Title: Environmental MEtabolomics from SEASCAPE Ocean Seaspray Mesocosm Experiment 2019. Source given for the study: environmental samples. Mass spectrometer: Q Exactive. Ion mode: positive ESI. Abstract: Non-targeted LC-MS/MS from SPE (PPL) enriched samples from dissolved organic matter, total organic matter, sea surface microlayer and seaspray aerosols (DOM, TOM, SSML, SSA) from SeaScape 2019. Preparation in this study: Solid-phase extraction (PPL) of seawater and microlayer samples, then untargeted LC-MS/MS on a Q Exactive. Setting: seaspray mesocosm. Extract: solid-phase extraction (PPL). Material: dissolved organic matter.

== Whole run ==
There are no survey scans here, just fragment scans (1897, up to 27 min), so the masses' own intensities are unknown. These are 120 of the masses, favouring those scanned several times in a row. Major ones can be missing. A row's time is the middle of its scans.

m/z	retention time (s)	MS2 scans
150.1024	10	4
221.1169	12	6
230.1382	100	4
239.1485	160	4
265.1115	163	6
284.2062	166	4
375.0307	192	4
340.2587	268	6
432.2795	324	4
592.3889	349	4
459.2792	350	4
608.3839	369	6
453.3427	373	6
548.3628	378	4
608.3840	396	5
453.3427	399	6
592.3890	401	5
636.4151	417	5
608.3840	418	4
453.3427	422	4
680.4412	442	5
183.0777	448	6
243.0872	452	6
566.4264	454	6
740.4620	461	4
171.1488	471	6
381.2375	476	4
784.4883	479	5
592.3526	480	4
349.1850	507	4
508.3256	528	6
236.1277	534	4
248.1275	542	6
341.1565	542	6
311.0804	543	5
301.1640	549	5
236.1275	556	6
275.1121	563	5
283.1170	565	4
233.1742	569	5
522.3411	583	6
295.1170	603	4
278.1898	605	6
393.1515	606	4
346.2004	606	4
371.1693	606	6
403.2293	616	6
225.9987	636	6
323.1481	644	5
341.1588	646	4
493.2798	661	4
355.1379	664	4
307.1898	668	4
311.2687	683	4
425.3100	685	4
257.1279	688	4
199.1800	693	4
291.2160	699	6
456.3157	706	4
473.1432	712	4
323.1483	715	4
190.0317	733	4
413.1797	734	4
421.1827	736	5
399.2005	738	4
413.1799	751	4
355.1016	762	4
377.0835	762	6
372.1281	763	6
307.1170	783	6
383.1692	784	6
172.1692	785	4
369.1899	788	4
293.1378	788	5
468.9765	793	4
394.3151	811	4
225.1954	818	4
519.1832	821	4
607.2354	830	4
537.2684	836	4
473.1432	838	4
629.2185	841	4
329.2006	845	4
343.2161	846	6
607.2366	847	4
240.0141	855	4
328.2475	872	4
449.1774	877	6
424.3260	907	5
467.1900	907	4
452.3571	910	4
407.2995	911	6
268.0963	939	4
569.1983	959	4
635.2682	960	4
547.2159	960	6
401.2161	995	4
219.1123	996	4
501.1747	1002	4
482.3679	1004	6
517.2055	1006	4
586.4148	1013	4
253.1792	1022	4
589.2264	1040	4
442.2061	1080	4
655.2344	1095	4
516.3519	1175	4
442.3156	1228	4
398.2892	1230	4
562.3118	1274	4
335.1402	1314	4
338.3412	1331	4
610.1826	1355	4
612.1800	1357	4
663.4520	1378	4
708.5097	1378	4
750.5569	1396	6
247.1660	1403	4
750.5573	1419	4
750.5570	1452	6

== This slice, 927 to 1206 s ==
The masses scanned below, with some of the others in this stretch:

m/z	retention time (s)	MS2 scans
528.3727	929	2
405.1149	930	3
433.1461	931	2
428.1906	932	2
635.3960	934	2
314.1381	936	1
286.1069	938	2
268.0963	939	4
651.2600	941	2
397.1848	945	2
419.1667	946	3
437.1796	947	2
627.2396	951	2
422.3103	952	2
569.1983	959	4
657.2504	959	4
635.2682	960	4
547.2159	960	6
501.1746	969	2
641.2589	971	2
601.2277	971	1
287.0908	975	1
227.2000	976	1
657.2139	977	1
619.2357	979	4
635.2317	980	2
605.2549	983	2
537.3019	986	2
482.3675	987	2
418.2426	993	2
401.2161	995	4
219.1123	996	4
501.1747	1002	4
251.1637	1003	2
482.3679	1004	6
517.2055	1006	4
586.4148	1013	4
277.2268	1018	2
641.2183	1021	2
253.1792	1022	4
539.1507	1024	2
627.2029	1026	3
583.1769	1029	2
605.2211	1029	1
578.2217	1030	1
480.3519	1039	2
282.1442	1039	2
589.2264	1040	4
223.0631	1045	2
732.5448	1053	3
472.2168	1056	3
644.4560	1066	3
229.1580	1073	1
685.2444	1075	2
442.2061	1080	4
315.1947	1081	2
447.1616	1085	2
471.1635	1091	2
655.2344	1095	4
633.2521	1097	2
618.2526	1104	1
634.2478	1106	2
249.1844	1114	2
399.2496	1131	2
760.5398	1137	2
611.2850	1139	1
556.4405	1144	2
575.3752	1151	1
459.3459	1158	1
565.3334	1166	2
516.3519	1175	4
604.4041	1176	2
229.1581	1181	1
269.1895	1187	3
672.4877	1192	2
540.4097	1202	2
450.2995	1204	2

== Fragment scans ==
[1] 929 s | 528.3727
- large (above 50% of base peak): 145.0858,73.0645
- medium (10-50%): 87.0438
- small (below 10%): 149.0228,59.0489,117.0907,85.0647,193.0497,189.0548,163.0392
Likely formula C25H50O10 ([M+NH4]+, ion C25H54NO10+).
Peaks: m/z 73.0645 C4H9O+; m/z 87.0438 C4H7O2+; m/z 145.0858 C7H13O3+; m/z 149.0228 C8H5O3+

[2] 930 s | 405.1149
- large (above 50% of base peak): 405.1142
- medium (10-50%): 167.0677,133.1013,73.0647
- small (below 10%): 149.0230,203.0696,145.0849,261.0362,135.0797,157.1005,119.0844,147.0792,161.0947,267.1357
Ion formula probably C18H22NaO9+.
Peaks: m/z 73.0647 C4H9O+; m/z 119.0844 C9H11+; m/z 133.1013 C10H13+; m/z 135.0797 C9H11O+; m/z 145.0849 C7H13O3+; m/z 147.0792 C10H11O+; m/z 149.0230 C8H5O3+; m/z 157.1005 C12H13+; m/z 167.0677 C7H12NaO3+; m/z 203.0696 C12H11O3+; m/z 261.0362 C11H10NaO6+; m/z 405.1142 C18H22NaO9+ (precursor)

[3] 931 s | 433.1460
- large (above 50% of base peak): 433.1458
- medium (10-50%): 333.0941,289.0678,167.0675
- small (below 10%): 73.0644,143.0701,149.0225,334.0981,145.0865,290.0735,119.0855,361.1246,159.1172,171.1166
Ion formula probably C20H26NaO9+.
Peaks: m/z 73.0644 C4H9O+; m/z 119.0855 C9H11+; m/z 143.0701 C7H11O3+; m/z 145.0865 C7H13O3+; m/z 149.0225 C8H5O3+; m/z 159.1172 C12H15+; m/z 167.0675 C7H12NaO3+; m/z 171.1166 C13H15+; m/z 289.0678 C13H14NaO6+; m/z 333.0941 C15H18NaO7+; m/z 361.1246 C17H22NaO7+; m/z 433.1458 C20H26NaO9+ (precursor)

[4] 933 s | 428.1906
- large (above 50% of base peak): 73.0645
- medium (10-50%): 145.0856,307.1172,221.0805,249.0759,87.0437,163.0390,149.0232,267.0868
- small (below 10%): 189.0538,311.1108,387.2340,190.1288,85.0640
Likely formula C20H26O9 ([M+NH4]+, ion C20H30NO9+).
Peaks: m/z 73.0645 C4H9O+; m/z 87.0437 C4H7O2+; m/z 145.0856 C7H13O3+; m/z 149.0232 C8H5O3+; m/z 163.0390 C9H7O3+; m/z 189.0538 C11H9O3+; m/z 221.0805 C12H13O4+; m/z 249.0759 C13H13O5+; m/z 307.1172 C16H19O6+; m/z 311.1108 C15H19O7+

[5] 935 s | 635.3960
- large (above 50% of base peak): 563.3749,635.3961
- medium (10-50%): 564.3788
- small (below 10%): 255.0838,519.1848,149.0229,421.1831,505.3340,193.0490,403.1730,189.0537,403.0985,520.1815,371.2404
Likely formula C30H60O12 ([M+Na]+, ion C30H60NaO12+). A better scan would help confirm this.
Peaks: m/z 149.0229 C8H5O3+; m/z 563.3749 C27H56NaO10+; m/z 635.3961 C30H60NaO12+ (precursor)

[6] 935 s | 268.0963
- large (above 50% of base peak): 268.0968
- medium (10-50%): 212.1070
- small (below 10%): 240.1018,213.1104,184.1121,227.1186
Ion formula C16H14NO3+; adduct and structure open. Likely class: Coumarins and derivatives.
Peaks: m/z 184.1121 C13H14N+; m/z 212.1070 C14H14NO+; m/z 240.1018 C15H14NO2+; m/z 268.0968 C16H14NO3+ (precursor)

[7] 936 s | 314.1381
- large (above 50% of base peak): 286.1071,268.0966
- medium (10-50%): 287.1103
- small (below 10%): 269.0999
Likely Coumarin 314, CCOC(=O)c1cc2cc3c4c(c2oc1=O)CCCN4CCC3 (C18H19NO4, [M+H]+). Likely class: Coumarins and derivatives.
Peaks: m/z 268.0966 C16H14NO3+; m/z 286.1071 C16H16NO4+
Chance of each structure for C18H19NO4 [M+H]+: 0.86 Coumarin 314, CCOC(=O)c1cc2cc3c4c(c2oc1=O)CCCN4CCC3; 0.14 other

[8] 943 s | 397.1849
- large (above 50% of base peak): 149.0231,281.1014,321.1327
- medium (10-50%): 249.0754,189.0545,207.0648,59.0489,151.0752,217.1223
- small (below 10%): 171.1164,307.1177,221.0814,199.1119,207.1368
Likely formula C20H28O8 ([M+H]+, ion C20H29O8+).
Peaks: m/z 59.0489 C3H7O+; m/z 149.0231 C8H5O3+; m/z 151.0752 C9H11O2+; m/z 171.1164 C13H15+; m/z 189.0545 C11H9O3+; m/z 199.1119 C14H15O+; m/z 207.0648 C11H11O4+; m/z 207.1368 C13H19O2+; m/z 217.1223 C14H17O2+; m/z 249.0754 C13H13O5+; m/z 281.1014 C14H17O6+; m/z 307.1177 C16H19O6+; m/z 321.1327 C17H21O6+

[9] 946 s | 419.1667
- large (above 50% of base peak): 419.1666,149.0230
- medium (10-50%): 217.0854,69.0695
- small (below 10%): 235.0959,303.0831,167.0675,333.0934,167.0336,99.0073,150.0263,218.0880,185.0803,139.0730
Appears at about the same time as scan 8, and together they fit one molecule, C20H28O8, as [M+H]+ there and [M+Na]+ here. The ion is then C20H28NaO8+.
Peaks: m/z 69.0695 C5H9+; m/z 99.0073 C4H3O3+; m/z 149.0230 C8H5O3+; m/z 167.0336 C8H7O4+; m/z 167.0675 C7H12NaO3+; m/z 217.0854 C13H13O3+; m/z 235.0959 C13H15O4+; m/z 303.0831 C14H16NaO6+; m/z 333.0934 C15H18NaO7+; m/z 419.1666 C20H28NaO8+ (precursor)

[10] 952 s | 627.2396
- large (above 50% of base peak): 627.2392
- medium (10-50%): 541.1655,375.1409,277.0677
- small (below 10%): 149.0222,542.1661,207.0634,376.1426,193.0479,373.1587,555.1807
Likely formula C31H40O12 ([M+Na]+, ion C31H40NaO12+).
Peaks: m/z 149.0222 C8H5O3+; m/z 277.0677 C12H14NaO6+; m/z 375.1409 C18H24NaO7+; m/z 541.1655 C26H30NaO11+; m/z 555.1807 C27H32NaO11+; m/z 627.2392 C31H40NaO12+ (precursor)

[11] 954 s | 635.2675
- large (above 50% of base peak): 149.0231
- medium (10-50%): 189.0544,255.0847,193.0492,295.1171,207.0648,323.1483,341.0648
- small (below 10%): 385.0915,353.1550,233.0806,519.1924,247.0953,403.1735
Likely formula C32H42O13 ([M+H]+, ion C32H43O13+). This ion alone may not settle the call.
Peaks: m/z 149.0231 C8H5O3+; m/z 189.0544 C11H9O3+; m/z 193.0492 C10H9O4+; m/z 207.0648 C11H11O4+; m/z 233.0806 C13H13O4+; m/z 247.0953 C14H15O4+; m/z 295.1171 C15H19O6+; m/z 323.1483 C17H23O6+; m/z 341.0648 C18H13O7+; m/z 385.0915 C20H17O8+; m/z 403.1735 C22H27O7+

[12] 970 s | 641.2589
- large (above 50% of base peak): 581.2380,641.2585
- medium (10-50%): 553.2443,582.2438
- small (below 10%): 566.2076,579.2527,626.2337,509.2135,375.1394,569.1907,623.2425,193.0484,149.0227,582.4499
Likely formula C35H36N4O8 ([M+H]+, ion C35H37N4O8+). Likely class: Tetrapyrroles and derivatives.
Peaks: m/z 553.2443 C32H33N4O5+; m/z 569.1907 C32H29N2O8+; m/z 581.2380 C33H33N4O6+; m/z 641.2585 C35H37N4O8+ (precursor)

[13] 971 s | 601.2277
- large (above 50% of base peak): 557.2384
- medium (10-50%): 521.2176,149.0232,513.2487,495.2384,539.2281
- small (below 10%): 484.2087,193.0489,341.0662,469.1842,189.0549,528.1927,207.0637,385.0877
Likely formula C32H32N4O8 ([M+H]+, ion C32H33N4O8+). A better scan would help confirm this.
Peaks: m/z 149.0232 C8H5O3+; m/z 189.0549 C11H9O3+; m/z 193.0489 C10H9O4+; m/z 495.2384 C30H31N4O3+; m/z 513.2487 C30H33N4O4+; m/z 539.2281 C31H31N4O5+; m/z 557.2384 C31H33N4O6+

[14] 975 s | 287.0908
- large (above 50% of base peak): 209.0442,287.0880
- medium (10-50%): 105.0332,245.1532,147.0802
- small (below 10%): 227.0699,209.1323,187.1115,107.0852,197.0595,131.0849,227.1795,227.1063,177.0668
Neutral losses: C6H6 to 209.0442. Candidate ion formulas, none certain: C16H15O5+, score 0.80. Top candidate: [M+H]+ of C16H14O5. Under C16H15O5+: fragments: 227.0699 C14H11O3+, 209.0442 C10H9O5+, 187.1115 C13H15O+, 147.0802 C10H11O+, 107.0852 C8H11+, 105.0332 C7H5O+. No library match.

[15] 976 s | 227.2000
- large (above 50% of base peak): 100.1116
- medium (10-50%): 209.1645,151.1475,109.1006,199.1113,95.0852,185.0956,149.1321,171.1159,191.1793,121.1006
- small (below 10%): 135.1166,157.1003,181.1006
Likely formula C14H26O2 ([M+H]+, ion C14H27O2+).

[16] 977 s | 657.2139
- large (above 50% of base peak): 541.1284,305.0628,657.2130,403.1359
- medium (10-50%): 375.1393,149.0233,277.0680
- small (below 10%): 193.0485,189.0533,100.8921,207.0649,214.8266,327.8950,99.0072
Likely formula C31H38O14 ([M+Na]+, ion C31H38NaO14+).
Peaks: m/z 99.0072 C4H3O3+; m/z 149.0233 C8H5O3+; m/z 189.0533 C11H9O3+; m/z 193.0485 C10H9O4+; m/z 207.0649 C11H11O4+; m/z 277.0680 C12H14NaO6+; m/z 305.0628 C13H14NaO7+; m/z 375.1393 C18H24NaO7+; m/z 403.1359 C19H24NaO8+; m/z 541.1284 C25H26NaO12+; m/z 657.2130 C31H38NaO14+ (precursor)

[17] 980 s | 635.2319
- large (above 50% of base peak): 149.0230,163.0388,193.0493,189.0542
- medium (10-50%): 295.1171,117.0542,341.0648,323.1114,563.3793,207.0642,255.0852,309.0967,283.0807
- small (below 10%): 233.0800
Comes out with scan 16, and together they fit one molecule, C31H38O14, as [M+Na]+ there and [M+H]+ here. That would make the ion C31H39O14+.
Peaks: m/z 117.0542 C5H9O3+; m/z 149.0230 C8H5O3+; m/z 163.0388 C9H7O3+; m/z 189.0542 C11H9O3+; m/z 193.0493 C10H9O4+; m/z 207.0642 C11H11O4+; m/z 233.0800 C13H13O4+; m/z 255.0852 C12H15O6+; m/z 283.0807 C13H15O7+; m/z 295.1171 C15H19O6+; m/z 309.0967 C15H17O7+; m/z 323.1114 C16H19O7+; m/z 341.0648 C18H13O7+

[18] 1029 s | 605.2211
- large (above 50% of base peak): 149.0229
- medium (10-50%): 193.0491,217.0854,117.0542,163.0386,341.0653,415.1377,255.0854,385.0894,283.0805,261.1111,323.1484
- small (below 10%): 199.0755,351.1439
Likely formula C30H36O13 ([M+H]+, ion C30H37O13+).
Peaks: m/z 117.0542 C5H9O3+; m/z 149.0229 C8H5O3+; m/z 163.0386 C9H7O3+; m/z 193.0491 C10H9O4+; m/z 199.0755 C13H11O2+; m/z 217.0854 C13H13O3+; m/z 255.0854 C12H15O6+; m/z 261.1111 C15H17O4+; m/z 283.0805 C13H15O7+; m/z 323.1484 C17H23O6+; m/z 341.0653 C18H13O7+; m/z 351.1439 C18H23O7+; m/z 385.0894 C20H17O8+; m/z 415.1377 C22H23O8+

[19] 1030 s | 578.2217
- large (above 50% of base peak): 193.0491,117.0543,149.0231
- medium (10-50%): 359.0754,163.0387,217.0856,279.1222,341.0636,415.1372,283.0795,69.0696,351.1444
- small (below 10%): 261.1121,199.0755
Likely formula C28H32O12 ([M+NH4]+, ion C28H36NO12+).
Peaks: m/z 69.0696 C5H9+; m/z 117.0543 C5H9O3+; m/z 149.0231 C8H5O3+; m/z 163.0387 C9H7O3+; m/z 193.0491 C10H9O4+; m/z 199.0755 C13H11O2+; m/z 217.0856 C13H13O3+; m/z 261.1121 C15H17O4+; m/z 279.1222 C15H19O5+; m/z 283.0795 C13H15O7+; m/z 341.0636 C18H13O7+; m/z 351.1444 C21H21NO4+•; m/z 359.0754 C18H15O8+; m/z 415.1372 C22H23O8+

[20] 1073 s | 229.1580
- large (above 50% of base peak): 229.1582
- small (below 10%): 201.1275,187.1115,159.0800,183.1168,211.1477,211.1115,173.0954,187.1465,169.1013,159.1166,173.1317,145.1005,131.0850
Ion formula C16H21O+; adduct and structure open.
Peaks: m/z 131.0850 C10H11+; m/z 145.1005 C11H13+; m/z 159.0800 C11H11O+; m/z 159.1166 C12H15+; m/z 169.1013 C13H13+; m/z 173.0954 C12H13O+; m/z 173.1317 C13H17+; m/z 183.1168 C14H15+; m/z 187.1115 C13H15O+; m/z 201.1275 C14H17O+; m/z 211.1477 C16H19+; m/z 229.1582 C16H21O+ (precursor)

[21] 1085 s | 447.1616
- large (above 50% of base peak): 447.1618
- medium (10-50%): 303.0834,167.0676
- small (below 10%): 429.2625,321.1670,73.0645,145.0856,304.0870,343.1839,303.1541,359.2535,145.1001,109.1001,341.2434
Ion formula C21H28NaO9+; adduct and structure open.
Peaks: m/z 73.0645 C4H9O+; m/z 109.1001 C8H13+; m/z 145.0856 C7H13O3+; m/z 145.1001 C11H13+; m/z 167.0676 C7H12NaO3+; m/z 303.0834 C14H16NaO6+; m/z 447.1618 C21H28NaO9+ (precursor)

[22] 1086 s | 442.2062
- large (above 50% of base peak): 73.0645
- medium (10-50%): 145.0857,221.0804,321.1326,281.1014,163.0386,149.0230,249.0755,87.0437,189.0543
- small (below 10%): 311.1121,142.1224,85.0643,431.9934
Likely formula C21H28O9 ([M+NH4]+, ion C21H32NO9+).
Peaks: m/z 73.0645 C4H9O+; m/z 87.0437 C4H7O2+; m/z 145.0857 C7H13O3+; m/z 149.0230 C8H5O3+; m/z 163.0386 C9H7O3+; m/z 189.0543 C11H9O3+; m/z 221.0804 C12H13O4+; m/z 249.0755 C13H13O5+; m/z 281.1014 C14H17O6+; m/z 311.1121 C15H19O7+; m/z 321.1326 C17H21O6+

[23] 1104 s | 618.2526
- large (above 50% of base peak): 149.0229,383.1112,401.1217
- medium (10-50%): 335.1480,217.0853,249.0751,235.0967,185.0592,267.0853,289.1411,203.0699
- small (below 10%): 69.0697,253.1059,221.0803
Likely formula C31H36O12 ([M+NH4]+, ion C31H40NO12+).
Peaks: m/z 69.0697 C5H9+; m/z 149.0229 C8H5O3+; m/z 185.0592 C12H9O2+; m/z 203.0699 C12H11O3+; m/z 217.0853 C13H13O3+; m/z 235.0967 C13H15O4+; m/z 249.0751 C13H13O5+; m/z 253.1059 C13H17O5+; m/z 267.0853 C13H15O6+; m/z 335.1480 C18H23O6+; m/z 383.1112 C21H19O7+; m/z 401.1217 C21H21O8+

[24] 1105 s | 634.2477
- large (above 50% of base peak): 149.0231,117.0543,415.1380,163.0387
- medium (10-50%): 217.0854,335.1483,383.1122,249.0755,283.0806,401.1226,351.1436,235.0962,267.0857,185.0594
Likely formula C31H36O13 ([M+NH4]+, ion C31H40NO13+).
Peaks: m/z 117.0543 C5H9O3+; m/z 149.0231 C8H5O3+; m/z 163.0387 C9H7O3+; m/z 185.0594 C12H9O2+; m/z 217.0854 C13H13O3+; m/z 235.0962 C13H15O4+; m/z 249.0755 C13H13O5+; m/z 267.0857 C13H15O6+; m/z 283.0806 C13H15O7+; m/z 335.1483 C18H23O6+; m/z 351.1436 C18H23O7+; m/z 383.1122 C21H19O7+; m/z 401.1226 C21H21O8+; m/z 415.1380 C22H23O8+

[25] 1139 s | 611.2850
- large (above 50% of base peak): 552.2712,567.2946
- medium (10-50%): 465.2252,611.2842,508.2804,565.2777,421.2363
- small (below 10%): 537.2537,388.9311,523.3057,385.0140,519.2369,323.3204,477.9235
Likely formula C35H38N4O6 ([M+H]+, ion C35H39N4O6+). Likely class: Tetrapyrroles and derivatives.
Peaks: m/z 465.2252 C28H33O6+; m/z 519.2369 C32H31N4O3+; m/z 523.3057 C33H39N4O2+; m/z 565.2777 C34H37N4O4+; m/z 567.2946 C34H39N4O4+; m/z 611.2842 C35H39N4O6+ (precursor)

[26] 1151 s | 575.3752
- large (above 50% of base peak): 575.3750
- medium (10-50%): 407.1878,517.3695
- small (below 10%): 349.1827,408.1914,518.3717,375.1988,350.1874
Likely formula C28H56O10 ([M+Na]+, ion C28H56NaO10+). Likely class: Carboxylic acids and derivatives.
Peaks: m/z 349.1827 C14H30NaO8+; m/z 407.1878 C16H32NaO10+; m/z 517.3695 C26H54NaO8+; m/z 575.3750 C28H56NaO10+ (precursor)
Chance of each structure for C28H56O10 [M+Na]+: 0.45 CCCCCCCCCCCCOCCOCCOCCOCCOCCOCCOCCOCC(=O)O; 0.05 CCCCCCCCCCCCOC(=O)COCCOCCOCCOCCOCCOCCOCCO (in silico); 0.50 other

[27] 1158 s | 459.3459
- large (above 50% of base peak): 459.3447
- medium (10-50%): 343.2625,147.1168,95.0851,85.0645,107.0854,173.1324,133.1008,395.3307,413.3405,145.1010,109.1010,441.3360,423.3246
Ion formula C29H47O4+; adduct and structure open.
Peaks: m/z 85.0645 C5H9O+; m/z 95.0851 C7H11+; m/z 107.0854 C8H11+; m/z 109.1010 C8H13+; m/z 133.1008 C10H13+; m/z 145.1010 C11H13+; m/z 147.1168 C11H15+; m/z 173.1324 C13H17+; m/z 343.2625 C23H35O2+; m/z 395.3307 C28H43O+; m/z 413.3405 C28H45O2+; m/z 423.3246 C29H43O2+; m/z 441.3360 C29H45O3+; m/z 459.3447 C29H47O4+ (precursor)

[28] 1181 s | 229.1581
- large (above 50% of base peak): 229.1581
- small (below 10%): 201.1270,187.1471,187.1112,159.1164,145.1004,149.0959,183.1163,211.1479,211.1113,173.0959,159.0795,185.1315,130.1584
Ion formula C16H21O+; adduct and structure open.
Peaks: m/z 145.1004 C11H13+; m/z 149.0959 C10H13O+; m/z 159.0795 C11H11O+; m/z 159.1164 C12H15+; m/z 173.0959 C12H13O+; m/z 183.1163 C14H15+; m/z 185.1315 C14H17+; m/z 187.1112 C13H15O+; m/z 187.1471 C14H19+; m/z 201.1270 C14H17O+; m/z 211.1479 C16H19+; m/z 229.1581 C16H21O+ (precursor)

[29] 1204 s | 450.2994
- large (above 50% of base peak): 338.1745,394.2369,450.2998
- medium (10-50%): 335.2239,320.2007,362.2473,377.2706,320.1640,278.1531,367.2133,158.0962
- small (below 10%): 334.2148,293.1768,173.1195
Likely formula C29H39NO3 ([M+H]+, ion C29H40NO3+).
Peaks: m/z 158.0962 C11H12N+; m/z 278.1531 C19H20NO+; m/z 320.1640 C21H22NO2+; m/z 320.2007 C22H26NO+; m/z 334.2148 C23H28NO+; m/z 335.2239 C23H29NO+•; m/z 338.1745 C21H24NO3+; m/z 362.2473 C25H32NO+; m/z 367.2133 C23H29NO3+•; m/z 377.2706 C26H35NO+•; m/z 394.2369 C25H32NO3+; m/z 450.2998 C29H40NO3+ (precursor)

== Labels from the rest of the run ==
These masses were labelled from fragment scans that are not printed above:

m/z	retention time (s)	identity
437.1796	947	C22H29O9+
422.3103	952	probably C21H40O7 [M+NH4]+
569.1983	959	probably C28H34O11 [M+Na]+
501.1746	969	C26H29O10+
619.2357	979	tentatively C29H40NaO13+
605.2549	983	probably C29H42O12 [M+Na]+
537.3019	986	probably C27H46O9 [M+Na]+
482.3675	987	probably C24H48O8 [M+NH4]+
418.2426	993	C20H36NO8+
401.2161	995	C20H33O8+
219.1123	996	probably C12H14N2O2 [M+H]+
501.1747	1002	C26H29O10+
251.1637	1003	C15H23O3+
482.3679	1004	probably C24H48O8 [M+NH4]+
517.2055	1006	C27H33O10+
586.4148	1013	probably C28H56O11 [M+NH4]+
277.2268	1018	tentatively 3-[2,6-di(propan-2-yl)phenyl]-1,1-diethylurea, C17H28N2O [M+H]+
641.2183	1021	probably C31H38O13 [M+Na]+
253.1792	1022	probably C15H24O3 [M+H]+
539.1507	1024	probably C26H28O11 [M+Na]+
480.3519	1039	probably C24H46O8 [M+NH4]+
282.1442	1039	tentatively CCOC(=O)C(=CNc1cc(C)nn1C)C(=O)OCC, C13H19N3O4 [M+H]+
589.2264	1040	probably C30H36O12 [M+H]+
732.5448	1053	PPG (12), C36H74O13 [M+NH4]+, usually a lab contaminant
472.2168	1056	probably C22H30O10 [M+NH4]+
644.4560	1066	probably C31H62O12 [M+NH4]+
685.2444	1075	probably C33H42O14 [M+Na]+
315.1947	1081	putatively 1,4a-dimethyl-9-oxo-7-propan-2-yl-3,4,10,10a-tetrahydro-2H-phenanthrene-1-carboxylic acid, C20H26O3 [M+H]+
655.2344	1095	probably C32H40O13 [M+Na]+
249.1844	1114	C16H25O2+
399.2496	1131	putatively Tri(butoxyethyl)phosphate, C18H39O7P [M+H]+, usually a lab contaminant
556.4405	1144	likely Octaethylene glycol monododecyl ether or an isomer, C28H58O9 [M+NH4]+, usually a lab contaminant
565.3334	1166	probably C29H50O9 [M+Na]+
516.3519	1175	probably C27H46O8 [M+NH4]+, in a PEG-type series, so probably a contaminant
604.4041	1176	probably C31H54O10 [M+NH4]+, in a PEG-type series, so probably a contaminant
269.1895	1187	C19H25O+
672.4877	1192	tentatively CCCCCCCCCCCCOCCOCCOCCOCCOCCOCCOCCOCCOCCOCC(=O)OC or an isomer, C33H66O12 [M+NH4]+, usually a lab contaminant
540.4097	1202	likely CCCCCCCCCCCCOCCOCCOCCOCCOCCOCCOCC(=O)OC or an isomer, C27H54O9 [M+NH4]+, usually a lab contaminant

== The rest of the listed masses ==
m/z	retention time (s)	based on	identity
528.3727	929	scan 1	probably C25H50O10 [M+NH4]+
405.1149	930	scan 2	tentatively C18H22NaO9+
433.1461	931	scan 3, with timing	probably [M+Na]+ of the molecule that gives 428.1906 (C20H26O9)
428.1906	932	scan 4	probably C20H26O9 [M+NH4]+
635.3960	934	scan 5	probably C30H60O12 [M+Na]+
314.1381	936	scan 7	likely Coumarin 314, C18H19NO4 [M+H]+, usually a lab contaminant
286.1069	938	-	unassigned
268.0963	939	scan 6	C16H14NO3+
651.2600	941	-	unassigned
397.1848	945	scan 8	probably C20H28O8 [M+H]+
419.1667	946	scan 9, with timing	probably [M+Na]+ of the molecule that gives 397.1848 (C20H28O8)
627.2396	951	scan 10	probably C31H40O12 [M+Na]+
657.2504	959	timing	probably [M+Na]+ of the molecule that gives 635.2682 (C32H42O13)
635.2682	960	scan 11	probably C32H42O13 [M+H]+
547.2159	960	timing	probably [M+H]+ of the molecule that gives 569.1983 (C28H34O11)
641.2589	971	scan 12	probably C35H36N4O8 [M+H]+
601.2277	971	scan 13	probably C32H32N4O8 [M+H]+
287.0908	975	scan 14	unassigned
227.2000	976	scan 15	probably C14H26O2 [M+H]+
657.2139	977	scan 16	probably C31H38O14 [M+Na]+
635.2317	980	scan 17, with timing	probably [M+H]+ of the molecule that gives 657.2139 (C31H38O14)
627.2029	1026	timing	probably [M+Na]+ of the molecule that gives 605.2211 (C30H36O13)
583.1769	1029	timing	probably [M+Na]+ of the molecule that gives 578.2217 (C28H32O12)
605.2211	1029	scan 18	probably C30H36O13 [M+H]+
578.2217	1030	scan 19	probably C28H32O12 [M+NH4]+
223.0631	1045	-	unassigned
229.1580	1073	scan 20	C16H21O+
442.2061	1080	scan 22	probably C21H28O9 [M+NH4]+
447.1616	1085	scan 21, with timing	probably [M+Na]+ of the molecule that gives 442.2061 (C21H28O9)
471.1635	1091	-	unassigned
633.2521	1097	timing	probably [M+H]+ of the molecule that gives 655.2344 (C32H40O13)
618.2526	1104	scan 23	probably C31H36O12 [M+NH4]+
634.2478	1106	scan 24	probably C31H36O13 [M+NH4]+
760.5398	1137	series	probably a PEG-type polymer or detergent, in a series with steps of C2H4O
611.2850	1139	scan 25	probably C35H38N4O6 [M+H]+
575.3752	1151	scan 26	probably C28H56O10 [M+Na]+
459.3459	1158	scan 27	C29H47O4+
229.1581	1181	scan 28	C16H21O+
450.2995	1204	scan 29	probably C29H39NO3 [M+H]+

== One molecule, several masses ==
- At 932 s, 2 masses probably come from one molecule, C20H26O9: 428.1906 [M+NH4]+ and 433.1461 [M+Na]+.
- At 945 s, 2 masses probably come from one molecule, C20H28O8: 397.1848 [M+H]+ and 419.1667 [M+Na]+.
- At 959 s, 2 masses probably come from one molecule, C28H34O11: 569.1983 [M+Na]+ and 547.2159 [M+H]+.
- At 960 s, 2 masses probably come from one molecule, C32H42O13: 635.2682 [M+H]+ and 657.2504 [M+Na]+.
- At 977 s, 2 masses probably come from one molecule, C31H38O14: 657.2139 [M+Na]+ and 635.2317 [M+H]+.
- At 1029 s, 2 masses probably come from one molecule, C30H36O13: 605.2211 [M+H]+ and 627.2029 [M+Na]+.
- At 1030 s, 2 masses probably come from one molecule, C28H32O12: 578.2217 [M+NH4]+ and 583.1769 [M+Na]+.
- At 1080 s, 2 masses probably come from one molecule, C21H28O9: 442.2061 [M+NH4]+ and 447.1616 [M+Na]+.
- At 1095 s, 2 masses probably come from one molecule, C32H40O13: 655.2344 [M+Na]+ and 633.2521 [M+H]+.